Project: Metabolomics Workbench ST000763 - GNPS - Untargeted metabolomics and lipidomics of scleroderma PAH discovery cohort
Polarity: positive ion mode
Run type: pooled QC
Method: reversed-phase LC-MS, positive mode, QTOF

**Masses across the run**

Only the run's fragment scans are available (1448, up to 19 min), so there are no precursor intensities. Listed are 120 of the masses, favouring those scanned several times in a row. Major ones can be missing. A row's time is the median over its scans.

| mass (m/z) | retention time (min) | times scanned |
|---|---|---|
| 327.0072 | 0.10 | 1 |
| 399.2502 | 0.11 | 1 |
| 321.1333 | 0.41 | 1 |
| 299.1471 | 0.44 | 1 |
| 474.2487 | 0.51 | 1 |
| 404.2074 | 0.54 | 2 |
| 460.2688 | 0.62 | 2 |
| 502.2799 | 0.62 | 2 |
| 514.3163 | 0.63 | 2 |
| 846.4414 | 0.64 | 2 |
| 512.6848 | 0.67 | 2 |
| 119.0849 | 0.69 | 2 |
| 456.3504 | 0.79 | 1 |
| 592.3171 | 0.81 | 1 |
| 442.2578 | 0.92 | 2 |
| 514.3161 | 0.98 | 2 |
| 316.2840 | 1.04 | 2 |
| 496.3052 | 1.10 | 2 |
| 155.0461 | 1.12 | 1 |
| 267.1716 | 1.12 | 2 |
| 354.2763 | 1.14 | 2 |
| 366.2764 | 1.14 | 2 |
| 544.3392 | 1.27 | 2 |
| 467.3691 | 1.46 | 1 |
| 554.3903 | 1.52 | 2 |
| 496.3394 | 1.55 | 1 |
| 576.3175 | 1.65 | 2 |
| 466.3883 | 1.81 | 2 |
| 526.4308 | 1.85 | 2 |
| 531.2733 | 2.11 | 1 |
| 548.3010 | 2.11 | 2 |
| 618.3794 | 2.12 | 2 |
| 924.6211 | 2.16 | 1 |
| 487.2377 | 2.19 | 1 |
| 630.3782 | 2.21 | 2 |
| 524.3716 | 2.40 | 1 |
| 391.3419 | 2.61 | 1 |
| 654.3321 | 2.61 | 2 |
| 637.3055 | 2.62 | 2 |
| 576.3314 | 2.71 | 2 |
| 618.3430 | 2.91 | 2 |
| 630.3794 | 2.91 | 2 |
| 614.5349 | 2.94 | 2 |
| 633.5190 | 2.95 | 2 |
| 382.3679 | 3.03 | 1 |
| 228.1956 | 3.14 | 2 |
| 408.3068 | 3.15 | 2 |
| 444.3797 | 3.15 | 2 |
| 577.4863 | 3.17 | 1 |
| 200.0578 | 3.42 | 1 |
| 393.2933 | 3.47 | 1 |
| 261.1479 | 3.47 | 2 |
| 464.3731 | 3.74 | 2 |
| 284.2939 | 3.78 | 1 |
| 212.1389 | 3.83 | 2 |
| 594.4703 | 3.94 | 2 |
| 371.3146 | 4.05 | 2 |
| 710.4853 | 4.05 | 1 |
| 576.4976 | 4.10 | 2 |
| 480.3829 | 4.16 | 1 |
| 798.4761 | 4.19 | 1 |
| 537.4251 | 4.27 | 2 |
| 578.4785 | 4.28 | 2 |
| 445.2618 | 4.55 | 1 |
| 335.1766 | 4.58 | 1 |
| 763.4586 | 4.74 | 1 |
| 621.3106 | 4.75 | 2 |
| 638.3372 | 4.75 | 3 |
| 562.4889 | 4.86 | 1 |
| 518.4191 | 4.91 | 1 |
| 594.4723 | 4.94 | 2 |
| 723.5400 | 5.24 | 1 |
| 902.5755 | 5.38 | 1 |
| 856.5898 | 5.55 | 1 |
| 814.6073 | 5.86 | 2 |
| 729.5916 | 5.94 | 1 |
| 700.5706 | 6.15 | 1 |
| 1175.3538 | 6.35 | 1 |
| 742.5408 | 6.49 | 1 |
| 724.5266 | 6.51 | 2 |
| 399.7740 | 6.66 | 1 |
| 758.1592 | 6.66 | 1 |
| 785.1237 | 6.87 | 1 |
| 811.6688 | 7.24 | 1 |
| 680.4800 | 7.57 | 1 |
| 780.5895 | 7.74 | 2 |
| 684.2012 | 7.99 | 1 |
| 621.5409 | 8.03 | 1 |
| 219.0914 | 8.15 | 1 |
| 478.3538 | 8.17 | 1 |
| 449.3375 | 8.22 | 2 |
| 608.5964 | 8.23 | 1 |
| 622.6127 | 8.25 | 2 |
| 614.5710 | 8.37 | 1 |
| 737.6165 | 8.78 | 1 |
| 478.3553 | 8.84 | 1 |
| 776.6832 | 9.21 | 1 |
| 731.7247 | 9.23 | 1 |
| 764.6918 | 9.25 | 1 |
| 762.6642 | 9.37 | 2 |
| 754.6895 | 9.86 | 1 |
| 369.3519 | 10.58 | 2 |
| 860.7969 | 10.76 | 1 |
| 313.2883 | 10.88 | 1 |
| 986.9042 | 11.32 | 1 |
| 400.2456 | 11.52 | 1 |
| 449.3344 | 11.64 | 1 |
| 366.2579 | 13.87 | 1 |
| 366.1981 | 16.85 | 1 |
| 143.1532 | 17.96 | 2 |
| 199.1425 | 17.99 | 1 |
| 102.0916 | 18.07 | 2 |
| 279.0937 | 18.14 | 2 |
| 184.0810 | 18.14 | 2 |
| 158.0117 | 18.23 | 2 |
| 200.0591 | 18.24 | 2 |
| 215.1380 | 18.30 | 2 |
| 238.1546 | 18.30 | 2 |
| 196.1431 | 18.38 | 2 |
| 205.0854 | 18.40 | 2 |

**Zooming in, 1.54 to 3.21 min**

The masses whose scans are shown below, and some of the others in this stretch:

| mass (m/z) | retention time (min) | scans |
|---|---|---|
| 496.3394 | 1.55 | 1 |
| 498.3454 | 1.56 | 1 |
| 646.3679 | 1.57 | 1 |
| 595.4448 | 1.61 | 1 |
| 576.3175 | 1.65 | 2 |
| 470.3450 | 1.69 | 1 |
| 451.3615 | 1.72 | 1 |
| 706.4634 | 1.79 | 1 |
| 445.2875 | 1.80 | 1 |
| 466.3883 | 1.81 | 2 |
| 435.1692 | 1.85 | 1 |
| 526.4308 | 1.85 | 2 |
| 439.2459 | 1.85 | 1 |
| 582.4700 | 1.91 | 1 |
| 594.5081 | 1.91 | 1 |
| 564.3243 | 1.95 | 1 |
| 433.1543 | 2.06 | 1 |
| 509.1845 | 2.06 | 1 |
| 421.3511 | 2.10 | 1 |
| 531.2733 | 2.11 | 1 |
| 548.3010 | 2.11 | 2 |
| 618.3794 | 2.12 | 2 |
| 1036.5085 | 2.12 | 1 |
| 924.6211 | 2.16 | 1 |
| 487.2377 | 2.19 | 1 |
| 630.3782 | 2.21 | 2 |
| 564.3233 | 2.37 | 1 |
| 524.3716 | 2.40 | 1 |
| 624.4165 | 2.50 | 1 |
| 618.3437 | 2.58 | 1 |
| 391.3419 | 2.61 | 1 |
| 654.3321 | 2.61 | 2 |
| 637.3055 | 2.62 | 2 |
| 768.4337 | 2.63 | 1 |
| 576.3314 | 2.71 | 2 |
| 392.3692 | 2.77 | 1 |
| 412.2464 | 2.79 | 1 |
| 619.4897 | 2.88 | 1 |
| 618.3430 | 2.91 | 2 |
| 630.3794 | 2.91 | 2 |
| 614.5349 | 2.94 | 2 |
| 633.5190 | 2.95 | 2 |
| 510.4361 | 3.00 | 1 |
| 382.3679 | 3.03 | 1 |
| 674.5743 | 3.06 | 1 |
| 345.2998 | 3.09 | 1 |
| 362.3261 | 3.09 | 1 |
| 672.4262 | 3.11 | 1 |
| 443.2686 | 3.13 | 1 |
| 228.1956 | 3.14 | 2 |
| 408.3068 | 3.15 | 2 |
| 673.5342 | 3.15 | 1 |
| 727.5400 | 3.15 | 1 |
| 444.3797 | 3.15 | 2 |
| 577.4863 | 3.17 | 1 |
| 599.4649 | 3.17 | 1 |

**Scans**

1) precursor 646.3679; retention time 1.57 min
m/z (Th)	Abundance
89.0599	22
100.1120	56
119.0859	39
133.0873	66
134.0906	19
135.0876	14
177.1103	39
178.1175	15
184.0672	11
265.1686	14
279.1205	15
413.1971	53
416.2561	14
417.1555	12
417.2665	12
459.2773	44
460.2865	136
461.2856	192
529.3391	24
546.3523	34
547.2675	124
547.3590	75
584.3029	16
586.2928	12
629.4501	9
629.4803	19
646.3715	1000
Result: Fragments with one fitting formula: 119.0859 C9H11+, 100.1120 C6H14N+, 89.0599 C4H9O2+.

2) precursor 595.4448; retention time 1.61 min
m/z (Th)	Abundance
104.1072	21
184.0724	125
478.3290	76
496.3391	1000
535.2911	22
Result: Candidate ion formulas, none certain: C30H64N2O7P+, score 0.12.

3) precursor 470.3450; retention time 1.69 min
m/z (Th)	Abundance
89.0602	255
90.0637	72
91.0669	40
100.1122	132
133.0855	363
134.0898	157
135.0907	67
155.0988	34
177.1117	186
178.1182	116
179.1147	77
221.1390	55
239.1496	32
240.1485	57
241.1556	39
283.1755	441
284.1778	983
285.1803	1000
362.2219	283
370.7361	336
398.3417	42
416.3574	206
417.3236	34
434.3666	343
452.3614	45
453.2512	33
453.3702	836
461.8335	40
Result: Losses from the precursor: HCl to 434.3666. Fragments with one fitting formula: 100.1122 C6H14N+, 89.0602 C4H9O2+. Commonly read as 89.0602 (polyethylene glycol unit), though other structures fit.

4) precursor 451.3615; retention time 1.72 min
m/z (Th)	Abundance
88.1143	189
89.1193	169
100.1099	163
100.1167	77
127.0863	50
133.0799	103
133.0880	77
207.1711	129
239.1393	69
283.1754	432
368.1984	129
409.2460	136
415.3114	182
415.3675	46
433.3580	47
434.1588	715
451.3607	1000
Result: Ion formula probably C24H51O7+. This ion alone may not settle the call.

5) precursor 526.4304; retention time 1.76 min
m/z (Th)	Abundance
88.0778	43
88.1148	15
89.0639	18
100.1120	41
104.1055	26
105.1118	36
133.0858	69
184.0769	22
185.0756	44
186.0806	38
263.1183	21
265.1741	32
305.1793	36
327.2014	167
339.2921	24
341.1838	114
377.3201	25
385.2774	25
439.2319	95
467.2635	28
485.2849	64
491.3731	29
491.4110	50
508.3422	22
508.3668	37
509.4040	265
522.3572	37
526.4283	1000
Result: Ion formula C27H60NO8+; adduct and structure open. This scan alone may not settle the call.

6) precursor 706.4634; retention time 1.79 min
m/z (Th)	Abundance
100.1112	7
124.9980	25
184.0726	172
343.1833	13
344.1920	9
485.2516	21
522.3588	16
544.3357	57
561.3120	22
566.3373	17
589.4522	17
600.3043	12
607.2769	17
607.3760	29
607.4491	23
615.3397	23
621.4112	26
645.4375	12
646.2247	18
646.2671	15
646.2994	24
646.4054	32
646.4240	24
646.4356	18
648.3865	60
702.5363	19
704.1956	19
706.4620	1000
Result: C36H69NO10P+; most likely C36H68NO10P as [M+H]+. No structure assigned. Estimated probability 0.76.
Fragment ions: 706.4620 C36H69NO10P+ (precursor); 648.3865 C32H59NO10P+; 646.4240 C34H63O9P+•; 646.4054 C33H61NO9P+; 621.4112 C32H62O9P+; 607.3760 C34H56O7P+; 522.3588 C26H53NO7P+; 485.2516 C21H42O10P+; 184.0726 C5H15NO4P+; 100.1112 C6H14N+

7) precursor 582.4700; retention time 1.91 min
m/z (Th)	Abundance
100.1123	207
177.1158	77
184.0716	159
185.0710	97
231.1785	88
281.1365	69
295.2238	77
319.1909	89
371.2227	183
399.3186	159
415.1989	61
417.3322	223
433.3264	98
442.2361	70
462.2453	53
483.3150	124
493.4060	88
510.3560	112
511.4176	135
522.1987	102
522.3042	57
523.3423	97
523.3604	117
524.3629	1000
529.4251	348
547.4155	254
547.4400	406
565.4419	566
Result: Losses from the precursor: NH3 to 565.4419. Fragments with one fitting formula: 100.1123 C6H14N+.

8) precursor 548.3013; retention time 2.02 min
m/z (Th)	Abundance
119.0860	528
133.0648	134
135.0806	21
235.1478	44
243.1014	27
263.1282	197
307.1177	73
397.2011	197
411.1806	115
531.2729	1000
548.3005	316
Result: C33H42NO6+; most likely C33H38O6 as [M+NH4]+. No structure assigned. Estimated probability 0.90.
Fragment ions: 548.3005 C33H42NO6+ (precursor); 531.2729 C33H39O6+; 411.1806 C24H27O6+; 397.2011 C24H29O5+; 307.1177 C16H19O6+; 263.1282 C15H19O4+; 235.1478 C18H19+; 133.0648 C9H9O+; 119.0860 C9H11+

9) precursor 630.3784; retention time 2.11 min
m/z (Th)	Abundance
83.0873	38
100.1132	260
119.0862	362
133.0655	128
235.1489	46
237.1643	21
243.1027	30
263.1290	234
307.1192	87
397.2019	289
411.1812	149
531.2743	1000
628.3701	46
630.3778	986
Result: Fragments with one fitting formula: 119.0862 C9H11+, 100.1132 C6H14N+. Candidate ion formulas, none certain: C39H52NO6+, score 0.16; C32H57NO9P+, score 0.14.

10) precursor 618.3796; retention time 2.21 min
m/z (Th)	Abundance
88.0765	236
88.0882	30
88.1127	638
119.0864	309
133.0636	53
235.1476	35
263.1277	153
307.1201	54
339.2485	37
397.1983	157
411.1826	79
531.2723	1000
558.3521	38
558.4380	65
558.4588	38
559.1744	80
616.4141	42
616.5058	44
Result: Fragments with one fitting formula: 119.0864 C9H11+, 88.1127 C5H14N+, 88.0765 C4H10NO+. Candidate ion formulas, none certain: C38H52NO6+, score 0.30.

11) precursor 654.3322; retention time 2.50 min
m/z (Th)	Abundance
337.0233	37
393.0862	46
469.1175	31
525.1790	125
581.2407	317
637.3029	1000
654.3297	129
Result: Tentatively CC(C)(C)c1ccc(OP2(=O)OCC3(CO2)COP(=O)(Oc2ccc(C(C)(C)C)cc2C(C)(C)C)OC3)c(C(C)(C)C)c1 (C33H50O8P2, [M+NH4]+). Estimated probability 0.63.
Fragment ions: 654.3297 C33H54NO8P2+ (precursor); 637.3029 C33H51O8P2+; 581.2407 C29H43O8P2+; 525.1790 C25H35O8P2+; 393.0862 C15H23O8P2+
Ranked candidates for C33H50O8P2 [M+NH4]+: CC(C)(C)c1ccc(OP2(=O)OCC3(CO2)COP(=O)(Oc2ccc(C(C)(C)C)cc2C(C)(C)C)OC3)c(C(C)(C)C)c1 63%; none of these 37%

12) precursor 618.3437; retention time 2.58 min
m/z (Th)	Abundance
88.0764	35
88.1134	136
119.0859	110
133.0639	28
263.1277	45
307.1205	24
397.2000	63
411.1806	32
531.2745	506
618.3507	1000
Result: Fragments with one fitting formula: 119.0859 C9H11+, 88.0764 C4H10NO+. Candidate ion formulas, none certain: C37H48NO7+, score 0.19.

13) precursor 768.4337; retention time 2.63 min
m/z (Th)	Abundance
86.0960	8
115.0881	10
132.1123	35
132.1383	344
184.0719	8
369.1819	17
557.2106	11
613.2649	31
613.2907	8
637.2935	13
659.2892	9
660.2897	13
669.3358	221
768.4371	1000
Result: Fragments with one fitting formula: 132.1383 C7H18NO+, 132.1123 C5H14N3O+.

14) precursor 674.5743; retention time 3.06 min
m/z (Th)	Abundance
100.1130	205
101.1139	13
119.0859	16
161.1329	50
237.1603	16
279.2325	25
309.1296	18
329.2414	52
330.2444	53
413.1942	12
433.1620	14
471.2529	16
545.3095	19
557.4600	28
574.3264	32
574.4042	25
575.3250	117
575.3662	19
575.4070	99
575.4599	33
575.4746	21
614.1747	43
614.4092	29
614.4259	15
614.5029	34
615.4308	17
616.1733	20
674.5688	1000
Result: Ion formula probably C42H76NO5+. This scan alone may not settle the call.

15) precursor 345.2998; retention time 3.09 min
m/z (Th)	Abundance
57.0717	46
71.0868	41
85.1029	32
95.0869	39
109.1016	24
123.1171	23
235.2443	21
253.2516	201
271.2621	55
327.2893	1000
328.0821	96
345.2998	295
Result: Tentatively the lipid MG 17:0 (C20H40O4, [M+H]+). Estimated probability 0.62.
Fragment ions: 345.2998 C20H41O4+ (precursor); 327.2893 C20H39O3+; 271.2621 C17H35O2+; 253.2516 C17H33O+

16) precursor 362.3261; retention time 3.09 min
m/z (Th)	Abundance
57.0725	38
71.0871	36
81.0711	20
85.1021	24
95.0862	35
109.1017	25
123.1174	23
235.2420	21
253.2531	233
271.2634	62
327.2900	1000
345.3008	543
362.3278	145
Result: Comes out with scan 15, and the two masses fit one molecule, C20H40O4, as [M+H]+ there and [M+NH4]+ here. Likely the lipid MG 17:0 (C20H40O4, [M+NH4]+). Estimated probability 0.83.
Fragment ions: 362.3278 C20H44NO4+ (precursor); 345.3008 C20H41O4+; 327.2900 C20H39O3+; 271.2634 C17H35O2+; 253.2531 C17H33O+

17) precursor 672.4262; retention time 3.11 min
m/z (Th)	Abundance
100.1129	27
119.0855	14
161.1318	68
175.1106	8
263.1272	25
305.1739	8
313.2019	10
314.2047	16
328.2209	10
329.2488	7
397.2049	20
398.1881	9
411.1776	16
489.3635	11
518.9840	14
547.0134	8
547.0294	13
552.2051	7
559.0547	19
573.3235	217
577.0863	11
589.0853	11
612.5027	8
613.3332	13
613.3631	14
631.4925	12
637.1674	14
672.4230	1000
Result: Fragments with one fitting formula: 161.1318 C12H17+, 119.0855 C9H11+, 100.1129 C6H14N+. Candidate ion formulas, none certain: C42H58NO6+, score 0.13.

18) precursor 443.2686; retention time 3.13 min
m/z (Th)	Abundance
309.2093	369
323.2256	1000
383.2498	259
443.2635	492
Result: Candidate ion formulas, none certain: C29H35N2O2+, score 0.42; C21H39N4O4S+, score 0.14.

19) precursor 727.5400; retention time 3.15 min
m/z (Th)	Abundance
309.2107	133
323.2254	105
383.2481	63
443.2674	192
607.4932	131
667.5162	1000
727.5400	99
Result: Losses from the precursor: C2H4O2 to 667.5162. Candidate ion formulas, none certain: C38H81O8P2+, score 0.15; C40H76N2O7P+, score 0.10.

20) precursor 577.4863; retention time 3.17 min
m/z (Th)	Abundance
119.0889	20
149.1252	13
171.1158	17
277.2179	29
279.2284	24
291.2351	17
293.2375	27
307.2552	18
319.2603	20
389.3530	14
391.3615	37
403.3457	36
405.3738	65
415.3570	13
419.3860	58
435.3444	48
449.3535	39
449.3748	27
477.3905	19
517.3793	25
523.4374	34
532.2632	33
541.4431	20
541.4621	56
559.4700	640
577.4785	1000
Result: C36H65O5+; most likely C36H64O5 as [M+H]+. No structure assigned. This scan alone may not settle the call. Estimated probability 0.72.
Fragment ions: 577.4785 C36H65O5+ (precursor); 559.4700 C36H63O4+; 541.4621 C36H61O3+; 523.4374 C32H59O5+; 435.3444 C27H47O4+; 419.3860 C28H51O2+; 405.3738 C27H49O2+; 277.2179 C18H29O2+

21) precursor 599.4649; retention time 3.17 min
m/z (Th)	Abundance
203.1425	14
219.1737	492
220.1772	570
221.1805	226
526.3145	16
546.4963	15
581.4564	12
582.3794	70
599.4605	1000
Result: Elutes with scan 20, and the two masses fit one molecule, C36H64O5, as [M+H]+ there and [M+Na]+ here. So this ion is probably C36H64NaO5+.

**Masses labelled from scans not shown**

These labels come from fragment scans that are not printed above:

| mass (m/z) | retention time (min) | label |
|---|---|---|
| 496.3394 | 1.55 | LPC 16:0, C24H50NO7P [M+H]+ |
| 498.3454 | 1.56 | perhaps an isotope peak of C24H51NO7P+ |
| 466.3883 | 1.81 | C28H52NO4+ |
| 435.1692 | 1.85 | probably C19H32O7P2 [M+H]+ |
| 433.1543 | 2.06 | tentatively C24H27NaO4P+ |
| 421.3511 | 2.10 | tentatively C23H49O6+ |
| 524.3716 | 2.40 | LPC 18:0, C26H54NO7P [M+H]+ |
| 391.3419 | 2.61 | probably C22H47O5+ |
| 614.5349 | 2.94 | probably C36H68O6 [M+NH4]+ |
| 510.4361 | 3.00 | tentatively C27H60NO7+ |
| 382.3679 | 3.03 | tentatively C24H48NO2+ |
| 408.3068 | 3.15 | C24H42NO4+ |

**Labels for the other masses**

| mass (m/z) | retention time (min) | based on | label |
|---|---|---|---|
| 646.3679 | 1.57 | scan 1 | unlabelled |
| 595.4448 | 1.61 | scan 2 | unlabelled |
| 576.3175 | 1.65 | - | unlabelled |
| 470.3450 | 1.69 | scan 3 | unlabelled |
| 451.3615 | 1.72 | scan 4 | tentatively C24H51O7+ |
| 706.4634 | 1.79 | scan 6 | probably C36H68NO10P [M+H]+ |
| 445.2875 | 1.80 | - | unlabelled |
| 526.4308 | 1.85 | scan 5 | probably C27H60NO8+ |
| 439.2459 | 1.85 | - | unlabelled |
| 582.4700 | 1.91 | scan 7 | unlabelled |
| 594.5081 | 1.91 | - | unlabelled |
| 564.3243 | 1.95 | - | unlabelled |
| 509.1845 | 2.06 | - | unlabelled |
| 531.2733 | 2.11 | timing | probably [M+H]+ of the molecule that gives 548.3010 (C33H38O6) |
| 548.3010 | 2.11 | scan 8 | probably C33H38O6 [M+NH4]+ |
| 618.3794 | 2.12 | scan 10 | unlabelled |
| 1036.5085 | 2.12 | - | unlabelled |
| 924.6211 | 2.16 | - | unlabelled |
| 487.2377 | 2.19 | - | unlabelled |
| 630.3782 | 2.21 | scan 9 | unlabelled |
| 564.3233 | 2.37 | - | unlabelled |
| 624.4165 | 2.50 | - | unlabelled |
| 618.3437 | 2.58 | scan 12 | unlabelled |
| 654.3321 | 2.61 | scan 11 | tentatively CC(C)(C)c1ccc(OP2(=O)OCC3(CO2)COP(=O)(Oc2ccc(C(C)(C)C)cc2C(C)(C)C)OC3)c(C(C)(C)C)c1, C33H50O8P2 [M+NH4]+, usually a lab contaminant |
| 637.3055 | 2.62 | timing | probably [M+H]+ of the molecule that gives 654.3321 (C33H50O8P2), usually a lab contaminant |
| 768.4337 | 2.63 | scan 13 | unlabelled |
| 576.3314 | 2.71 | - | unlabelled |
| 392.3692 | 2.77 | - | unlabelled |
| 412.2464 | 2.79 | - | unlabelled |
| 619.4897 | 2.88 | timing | probably [M+Na]+ of the molecule that gives 614.5349 (C36H68O6) |
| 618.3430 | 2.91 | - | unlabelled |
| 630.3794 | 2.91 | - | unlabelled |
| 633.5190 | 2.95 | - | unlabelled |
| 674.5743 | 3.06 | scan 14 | tentatively C42H76NO5+ |
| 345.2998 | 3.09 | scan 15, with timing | probably [M+H]+ of the molecule that gives 362.3261 (likely MG 17:0) |
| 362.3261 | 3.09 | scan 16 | likely MG 17:0, C20H40O4 [M+NH4]+ |
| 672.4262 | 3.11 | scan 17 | unlabelled |
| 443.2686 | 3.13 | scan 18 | unlabelled |
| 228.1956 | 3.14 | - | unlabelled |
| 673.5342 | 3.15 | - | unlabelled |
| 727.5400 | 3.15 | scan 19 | unlabelled |
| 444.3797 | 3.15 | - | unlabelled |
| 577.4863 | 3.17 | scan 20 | probably C36H64O5 [M+H]+ |
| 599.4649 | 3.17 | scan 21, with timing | probably [M+Na]+ of the molecule that gives 577.4863 (C36H64O5) |

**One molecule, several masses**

- At 2.11 min, 2 masses probably come from one molecule, C33H38O6: 548.3010 [M+NH4]+ and 531.2733 [M+H]+.
- At 2.61 min, 2 masses probably come from one molecule, tentatively CC(C)(C)c1ccc(OP2(=O)OCC3(CO2)COP(=O)(Oc2ccc(C(C)(C)C)cc2C(C)(C)C)OC3)c(C(C)(C)C)c1 (C33H50O8P2), usually a lab contaminant: 654.3321 [M+NH4]+ and 637.3055 [M+H]+.
- At 2.94 min, 2 masses probably come from one molecule, C36H68O6: 614.5349 [M+NH4]+ and 619.4897 [M+Na]+.
- At 3.09 min, 2 masses probably come from one molecule, likely MG 17:0 (C20H40O4): 362.3261 [M+NH4]+ and 345.2998 [M+H]+.
- At 3.17 min, 2 masses probably come from one molecule, C36H64O5: 577.4863 [M+H]+ and 599.4649 [M+Na]+.